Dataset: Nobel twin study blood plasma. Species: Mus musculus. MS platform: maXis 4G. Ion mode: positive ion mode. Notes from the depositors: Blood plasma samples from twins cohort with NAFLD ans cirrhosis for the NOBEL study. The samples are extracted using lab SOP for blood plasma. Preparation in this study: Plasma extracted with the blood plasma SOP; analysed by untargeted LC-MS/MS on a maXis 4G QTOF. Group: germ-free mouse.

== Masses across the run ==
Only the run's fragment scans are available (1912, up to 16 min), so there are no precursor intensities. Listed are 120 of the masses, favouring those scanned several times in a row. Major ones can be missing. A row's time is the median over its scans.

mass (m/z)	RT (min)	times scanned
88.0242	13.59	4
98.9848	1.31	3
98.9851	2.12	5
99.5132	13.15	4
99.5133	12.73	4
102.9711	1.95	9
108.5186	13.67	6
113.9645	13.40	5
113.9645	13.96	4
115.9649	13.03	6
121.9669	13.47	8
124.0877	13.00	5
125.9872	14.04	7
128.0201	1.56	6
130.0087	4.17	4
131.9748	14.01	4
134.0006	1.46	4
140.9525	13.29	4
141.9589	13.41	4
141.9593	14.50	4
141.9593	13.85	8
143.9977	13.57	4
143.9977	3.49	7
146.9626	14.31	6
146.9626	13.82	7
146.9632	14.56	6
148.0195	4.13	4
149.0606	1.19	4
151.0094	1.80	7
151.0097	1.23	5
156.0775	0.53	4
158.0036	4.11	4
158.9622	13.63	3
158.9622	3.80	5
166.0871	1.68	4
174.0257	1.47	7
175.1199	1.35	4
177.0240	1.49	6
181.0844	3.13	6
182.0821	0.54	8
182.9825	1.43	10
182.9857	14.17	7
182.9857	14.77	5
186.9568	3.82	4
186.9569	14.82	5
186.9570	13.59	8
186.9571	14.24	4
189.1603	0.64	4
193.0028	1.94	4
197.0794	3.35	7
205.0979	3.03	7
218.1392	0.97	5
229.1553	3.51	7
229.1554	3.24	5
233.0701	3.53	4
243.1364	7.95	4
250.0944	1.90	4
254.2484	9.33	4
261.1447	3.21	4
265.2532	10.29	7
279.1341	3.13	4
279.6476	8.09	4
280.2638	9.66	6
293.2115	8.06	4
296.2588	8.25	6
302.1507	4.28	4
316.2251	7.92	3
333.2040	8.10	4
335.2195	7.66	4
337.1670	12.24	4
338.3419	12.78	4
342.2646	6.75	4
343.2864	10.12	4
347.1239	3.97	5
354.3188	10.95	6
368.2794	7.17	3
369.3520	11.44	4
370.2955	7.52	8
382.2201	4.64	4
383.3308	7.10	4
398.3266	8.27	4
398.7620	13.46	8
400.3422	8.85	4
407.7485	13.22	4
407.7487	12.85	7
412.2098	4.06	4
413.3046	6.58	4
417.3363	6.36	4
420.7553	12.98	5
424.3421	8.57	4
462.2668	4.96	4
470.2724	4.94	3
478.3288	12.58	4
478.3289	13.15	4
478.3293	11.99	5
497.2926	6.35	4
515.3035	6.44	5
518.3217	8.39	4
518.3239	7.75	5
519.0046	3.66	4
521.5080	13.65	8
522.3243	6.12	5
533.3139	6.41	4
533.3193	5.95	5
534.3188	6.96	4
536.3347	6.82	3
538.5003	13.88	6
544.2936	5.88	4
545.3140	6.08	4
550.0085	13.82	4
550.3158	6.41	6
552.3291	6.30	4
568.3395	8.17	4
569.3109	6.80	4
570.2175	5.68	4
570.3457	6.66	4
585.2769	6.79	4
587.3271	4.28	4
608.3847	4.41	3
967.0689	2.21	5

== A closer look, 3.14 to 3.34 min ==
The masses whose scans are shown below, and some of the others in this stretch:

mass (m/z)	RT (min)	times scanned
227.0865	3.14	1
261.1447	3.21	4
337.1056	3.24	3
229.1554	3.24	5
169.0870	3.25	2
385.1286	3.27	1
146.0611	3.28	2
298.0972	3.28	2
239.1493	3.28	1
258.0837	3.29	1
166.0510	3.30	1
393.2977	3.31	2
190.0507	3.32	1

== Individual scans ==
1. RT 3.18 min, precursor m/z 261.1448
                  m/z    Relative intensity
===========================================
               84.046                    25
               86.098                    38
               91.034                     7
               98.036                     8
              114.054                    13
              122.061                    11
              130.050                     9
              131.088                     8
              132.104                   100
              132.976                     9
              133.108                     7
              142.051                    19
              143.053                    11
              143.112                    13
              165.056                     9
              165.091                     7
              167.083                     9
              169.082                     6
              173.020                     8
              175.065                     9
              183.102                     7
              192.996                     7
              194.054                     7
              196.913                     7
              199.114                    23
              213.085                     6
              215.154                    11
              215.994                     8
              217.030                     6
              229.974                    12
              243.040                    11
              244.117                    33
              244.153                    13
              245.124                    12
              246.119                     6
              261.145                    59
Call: Composition C11H21N2O5+; not identified further. Some main peaks are unassigned, so the spectrum may be mixed.

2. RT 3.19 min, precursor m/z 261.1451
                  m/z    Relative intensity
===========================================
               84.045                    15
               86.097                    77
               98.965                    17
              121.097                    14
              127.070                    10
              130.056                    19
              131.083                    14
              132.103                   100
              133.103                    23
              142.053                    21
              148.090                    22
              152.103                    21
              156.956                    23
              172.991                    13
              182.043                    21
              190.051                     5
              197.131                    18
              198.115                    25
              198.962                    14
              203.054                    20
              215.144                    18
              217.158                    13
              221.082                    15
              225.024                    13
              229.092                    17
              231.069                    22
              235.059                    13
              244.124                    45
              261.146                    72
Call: [M+H]+ of C11H20N2O5; a weak lead is gamma-Glutamylleucine, CC(C)CC(NC(=O)CCC(N)C(=O)O)C(=O)O or something close to it. Some main peaks are unassigned, so the spectrum may be mixed.

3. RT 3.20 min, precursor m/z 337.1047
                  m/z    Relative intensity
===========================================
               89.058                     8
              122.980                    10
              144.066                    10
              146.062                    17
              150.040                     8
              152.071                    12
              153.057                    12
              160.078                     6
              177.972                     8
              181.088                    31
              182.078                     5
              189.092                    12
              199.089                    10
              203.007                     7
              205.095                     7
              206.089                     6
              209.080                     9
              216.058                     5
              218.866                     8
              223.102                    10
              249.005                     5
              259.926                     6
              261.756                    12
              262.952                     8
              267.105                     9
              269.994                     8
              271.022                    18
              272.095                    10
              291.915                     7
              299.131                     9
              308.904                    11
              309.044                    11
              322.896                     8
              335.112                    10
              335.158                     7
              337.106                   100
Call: Fragments with one fitting formula: 152.071 C8H10NO2+, 144.066 C6H10NO3+.

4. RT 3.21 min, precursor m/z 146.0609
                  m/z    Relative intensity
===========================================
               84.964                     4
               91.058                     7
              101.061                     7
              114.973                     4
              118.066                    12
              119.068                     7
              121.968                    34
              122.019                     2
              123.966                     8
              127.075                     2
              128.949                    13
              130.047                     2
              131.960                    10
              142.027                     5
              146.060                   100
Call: Tentative composition C9H8NO+. This scan alone may not settle the call.

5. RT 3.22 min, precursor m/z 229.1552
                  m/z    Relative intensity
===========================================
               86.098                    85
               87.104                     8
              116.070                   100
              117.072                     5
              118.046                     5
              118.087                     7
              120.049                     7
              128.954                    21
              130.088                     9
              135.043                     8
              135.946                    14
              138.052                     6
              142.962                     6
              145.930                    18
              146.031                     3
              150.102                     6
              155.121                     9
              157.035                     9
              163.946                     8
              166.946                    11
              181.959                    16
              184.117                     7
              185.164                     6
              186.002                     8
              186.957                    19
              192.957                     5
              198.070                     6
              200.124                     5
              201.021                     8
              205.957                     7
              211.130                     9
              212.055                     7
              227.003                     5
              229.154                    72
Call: Fragments with one fitting formula: 118.087 C5H12NO2+, 116.070 C5H10NO2+.

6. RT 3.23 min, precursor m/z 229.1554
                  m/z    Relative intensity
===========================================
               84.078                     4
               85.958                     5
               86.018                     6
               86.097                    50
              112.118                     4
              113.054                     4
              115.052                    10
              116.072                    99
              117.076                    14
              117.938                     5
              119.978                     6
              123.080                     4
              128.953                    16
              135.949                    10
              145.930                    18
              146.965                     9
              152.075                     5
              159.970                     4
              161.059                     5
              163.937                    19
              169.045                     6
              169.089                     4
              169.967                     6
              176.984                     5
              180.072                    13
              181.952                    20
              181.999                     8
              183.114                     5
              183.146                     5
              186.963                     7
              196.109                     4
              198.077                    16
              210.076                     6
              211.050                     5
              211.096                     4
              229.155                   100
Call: Ion C11H21N2O3+, likely [M+H]+ of C11H20N2O3; structure open. Confidence 0.80. Class: Carboxylic acids and derivatives.
Possible structures for C11H20N2O3 [M+H]+ (probability):
- 0.06 H-Ile-Pro-OH, CCC(C)C(N)C(=O)N1CCCC1C(=O)O
- 0.05 Leucylproline, CC(C)CC(N)C(=O)N1CCCC1C(=O)O
- 0.89 something else
Peak assignments:
- 86.097 C5H12N+
- 116.072 C5H10NO2+
- 123.080 C8H11O+
- 183.114 C9H15N2O2+ loss of C2H6O
- 229.155 C11H21N2O3+ (precursor)

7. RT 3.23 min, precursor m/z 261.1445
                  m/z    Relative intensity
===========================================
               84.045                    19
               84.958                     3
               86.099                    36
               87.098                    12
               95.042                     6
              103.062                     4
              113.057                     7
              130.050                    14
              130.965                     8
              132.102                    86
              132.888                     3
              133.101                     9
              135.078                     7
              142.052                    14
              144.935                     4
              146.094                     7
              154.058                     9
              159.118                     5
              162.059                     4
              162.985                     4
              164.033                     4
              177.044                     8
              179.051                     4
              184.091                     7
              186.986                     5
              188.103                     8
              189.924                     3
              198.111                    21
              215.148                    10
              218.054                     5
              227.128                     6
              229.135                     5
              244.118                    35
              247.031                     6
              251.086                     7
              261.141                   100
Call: Precursor loses C5H7NO3 to 132.102. Fragments with one fitting formula: 159.118 C12H15+, 133.101 C10H13+, 130.050 C5H8NO3+, 84.045 C4H6NO+.

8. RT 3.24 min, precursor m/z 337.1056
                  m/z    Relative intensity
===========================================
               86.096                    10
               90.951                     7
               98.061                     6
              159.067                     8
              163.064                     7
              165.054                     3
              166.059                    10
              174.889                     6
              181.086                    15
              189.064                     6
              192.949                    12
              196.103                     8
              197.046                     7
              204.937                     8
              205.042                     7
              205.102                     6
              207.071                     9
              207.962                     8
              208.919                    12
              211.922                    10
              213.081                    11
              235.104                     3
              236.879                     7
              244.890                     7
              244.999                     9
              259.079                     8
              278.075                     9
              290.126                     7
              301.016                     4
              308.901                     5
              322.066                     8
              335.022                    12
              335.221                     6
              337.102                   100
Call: Fragments with one fitting formula: 98.061 C5H8NO+, 86.096 C5H12N+.

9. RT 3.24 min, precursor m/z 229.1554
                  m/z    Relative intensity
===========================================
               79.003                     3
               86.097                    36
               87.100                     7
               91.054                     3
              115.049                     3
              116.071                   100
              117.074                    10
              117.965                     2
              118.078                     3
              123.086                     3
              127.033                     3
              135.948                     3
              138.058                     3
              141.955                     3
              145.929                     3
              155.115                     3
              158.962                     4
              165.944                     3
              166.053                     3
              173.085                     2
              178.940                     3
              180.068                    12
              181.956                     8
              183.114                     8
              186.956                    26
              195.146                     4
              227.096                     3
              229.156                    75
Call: Ion C11H21N2O3+, likely [M+H]+ of C11H20N2O3; structure open. Confidence 0.89. Class: Carboxylic acids and derivatives.
Possible structures for C11H20N2O3 [M+H]+ (probability):
- 0.14 H-Ile-Pro-OH, CCC(C)C(N)C(=O)N1CCCC1C(=O)O
- 0.04 Leucylproline, CC(C)CC(N)C(=O)N1CCCC1C(=O)O
- 0.82 something else
Peak assignments:
- 86.097 C5H12N+
- 116.071 C5H10NO2+
- 183.114 C9H15N2O2+ loss of C2H6O
- 229.156 C11H21N2O3+ (precursor)

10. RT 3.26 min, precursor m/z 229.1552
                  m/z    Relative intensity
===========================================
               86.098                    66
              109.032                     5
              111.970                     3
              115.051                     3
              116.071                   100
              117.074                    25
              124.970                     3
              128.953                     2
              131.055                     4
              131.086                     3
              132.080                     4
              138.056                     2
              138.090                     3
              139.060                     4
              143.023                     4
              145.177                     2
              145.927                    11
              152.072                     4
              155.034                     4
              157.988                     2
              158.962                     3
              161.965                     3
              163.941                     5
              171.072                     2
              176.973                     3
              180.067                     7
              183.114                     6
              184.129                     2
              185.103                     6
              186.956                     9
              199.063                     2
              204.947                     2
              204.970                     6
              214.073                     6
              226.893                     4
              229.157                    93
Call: Composition C11H21N2O3+; not identified further. This scan alone may not settle the call.

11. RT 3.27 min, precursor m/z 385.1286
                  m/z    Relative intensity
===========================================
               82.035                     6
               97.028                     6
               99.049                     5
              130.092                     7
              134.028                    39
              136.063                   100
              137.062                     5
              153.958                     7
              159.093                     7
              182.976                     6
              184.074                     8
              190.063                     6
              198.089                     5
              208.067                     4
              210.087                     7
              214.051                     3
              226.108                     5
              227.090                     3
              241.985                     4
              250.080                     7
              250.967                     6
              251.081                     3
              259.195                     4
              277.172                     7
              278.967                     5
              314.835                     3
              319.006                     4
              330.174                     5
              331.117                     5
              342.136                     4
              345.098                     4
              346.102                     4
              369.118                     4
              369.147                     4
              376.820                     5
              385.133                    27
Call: Tentatively S-adenosylhomocysteine, Nc1ncnc2c1ncn2C1OC(CSCCC(N)C(=O)O)C(O)C1O (C14H20N6O5S, [M+H]+). Confidence 0.56. Class: 5'-deoxyribonucleosides.
Possible structures for C14H20N6O5S [M+H]+ (probability):
- 0.56 S-adenosylhomocysteine, Nc1ncnc2c1ncn2C1OC(CSCCC(N)C(=O)O)C(O)C1O
- 0.05 Nc1ncnc2c1ncn2C1OC(C(S)CCC(N)C(=O)O)C(O)C1O
- 0.03 CNC(CSCC1OC(n2cnc3c(N)ncnc32)C(O)C1O)C(=O)O (in silico)
- 0.36 something else
Peak assignments:
- 97.028 C5H5O2+
- 134.028 C4H8NO2S+
- 136.063 C5H6N5+
- 159.093 C10H11N2+
- 208.067 C8H10N5S+
- 226.108 C11H16NO4+
- 331.117 C14H15N6O4+
- 345.098 C11H17N6O5S+ loss of C3H4
- 385.133 C14H21N6O5S+ (precursor)

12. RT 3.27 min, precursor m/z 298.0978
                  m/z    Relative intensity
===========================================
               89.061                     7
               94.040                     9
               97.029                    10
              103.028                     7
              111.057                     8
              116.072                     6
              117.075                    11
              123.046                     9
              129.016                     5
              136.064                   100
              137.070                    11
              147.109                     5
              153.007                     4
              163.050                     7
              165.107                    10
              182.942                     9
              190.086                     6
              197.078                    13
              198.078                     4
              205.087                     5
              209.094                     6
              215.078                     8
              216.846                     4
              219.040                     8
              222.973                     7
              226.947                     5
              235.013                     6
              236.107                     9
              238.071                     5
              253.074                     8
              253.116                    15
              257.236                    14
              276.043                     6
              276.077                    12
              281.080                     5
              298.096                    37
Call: Tentatively 5'-methylthioadenosine, CSCC1OC(n2cnc3c(N)ncnc32)C(O)C1O (C11H15N5O3S, [M+H]+). Confidence 0.51.
Possible structures for C11H15N5O3S [M+H]+ (probability):
- 0.51 5'-methylthioadenosine, CSCC1OC(n2cnc3c(N)ncnc32)C(O)C1O
- 0.49 something else
Peak assignments:
- 94.040 C4H4N3+
- 97.029 C5H5O2+
- 111.057 C5H7N2O+
- 116.072 C5H10NO2+
- 136.064 C7H8N2O+•
- 198.078 C10H8N5+
- 209.094 C10H13N2O3+ loss of CH3N3S
- 298.096 C11H16N5O3S+ (precursor)

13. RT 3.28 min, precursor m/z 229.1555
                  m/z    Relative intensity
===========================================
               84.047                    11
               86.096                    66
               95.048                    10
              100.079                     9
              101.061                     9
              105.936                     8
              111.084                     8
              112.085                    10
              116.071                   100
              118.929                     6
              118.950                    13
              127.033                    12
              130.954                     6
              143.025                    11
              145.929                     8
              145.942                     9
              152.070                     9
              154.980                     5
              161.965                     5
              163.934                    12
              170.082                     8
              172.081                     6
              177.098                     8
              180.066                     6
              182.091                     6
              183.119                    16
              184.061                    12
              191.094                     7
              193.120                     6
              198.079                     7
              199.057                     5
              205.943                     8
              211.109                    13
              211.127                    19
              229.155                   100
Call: Ion C11H21N2O3+, likely [M+H]+ of C11H20N2O3; structure open. Confidence 0.75. Class: Carboxylic acids and derivatives. This scan alone may not settle the call.
Possible structures for C11H20N2O3 [M+H]+ (probability):
- 0.12 H-Ile-Pro-OH, CCC(C)C(N)C(=O)N1CCCC1C(=O)O
- 0.03 Leucylproline, CC(C)CC(N)C(=O)N1CCCC1C(=O)O
- 0.85 something else
Peak assignments:
- 86.096 C5H12N+
- 101.061 C5H9O2+
- 116.071 C5H10NO2+
- 152.070 C8H10NO2+
- 170.082 C8H12NO3+ loss of C3H9N
- 229.155 C11H21N2O3+ (precursor)

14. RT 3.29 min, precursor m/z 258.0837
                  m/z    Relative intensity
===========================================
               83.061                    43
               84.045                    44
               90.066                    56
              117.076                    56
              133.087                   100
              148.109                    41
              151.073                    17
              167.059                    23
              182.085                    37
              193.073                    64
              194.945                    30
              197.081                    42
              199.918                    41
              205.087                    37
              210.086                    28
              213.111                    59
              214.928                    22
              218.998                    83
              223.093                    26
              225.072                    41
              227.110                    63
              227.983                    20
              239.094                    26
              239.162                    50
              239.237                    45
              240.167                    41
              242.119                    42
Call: Fragments with one fitting formula: 83.061 C4H7N2+.

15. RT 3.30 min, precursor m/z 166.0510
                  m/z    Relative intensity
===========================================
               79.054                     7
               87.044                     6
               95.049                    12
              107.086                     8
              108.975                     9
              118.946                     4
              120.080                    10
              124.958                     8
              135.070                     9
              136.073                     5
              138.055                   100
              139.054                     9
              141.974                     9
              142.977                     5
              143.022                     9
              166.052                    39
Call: Fragments with one fitting formula: 87.044 C4H7O2+, 79.054 C6H7+.

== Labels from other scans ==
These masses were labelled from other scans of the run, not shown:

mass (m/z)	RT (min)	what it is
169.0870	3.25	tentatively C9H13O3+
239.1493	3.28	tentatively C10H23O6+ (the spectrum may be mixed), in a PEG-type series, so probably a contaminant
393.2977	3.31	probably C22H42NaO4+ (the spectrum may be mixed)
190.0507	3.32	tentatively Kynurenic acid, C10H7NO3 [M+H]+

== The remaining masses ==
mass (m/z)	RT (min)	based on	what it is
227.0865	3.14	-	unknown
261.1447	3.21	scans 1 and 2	tentatively gamma-Glutamylleucine or an isomer, C11H20N2O5 [M+H]+ (the spectrum may be mixed)
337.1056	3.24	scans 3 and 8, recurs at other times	unknown (perhaps background, or a peak's tail)
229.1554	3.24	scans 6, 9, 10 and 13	probably C11H20N2O3 [M+H]+
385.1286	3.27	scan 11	tentatively S-adenosylhomocysteine, C14H20N6O5S [M+H]+
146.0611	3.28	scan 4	tentatively C9H8NO+
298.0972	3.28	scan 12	tentatively 5'-methylthioadenosine, C11H15N5O3S [M+H]+
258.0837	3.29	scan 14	unknown
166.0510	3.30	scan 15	unknown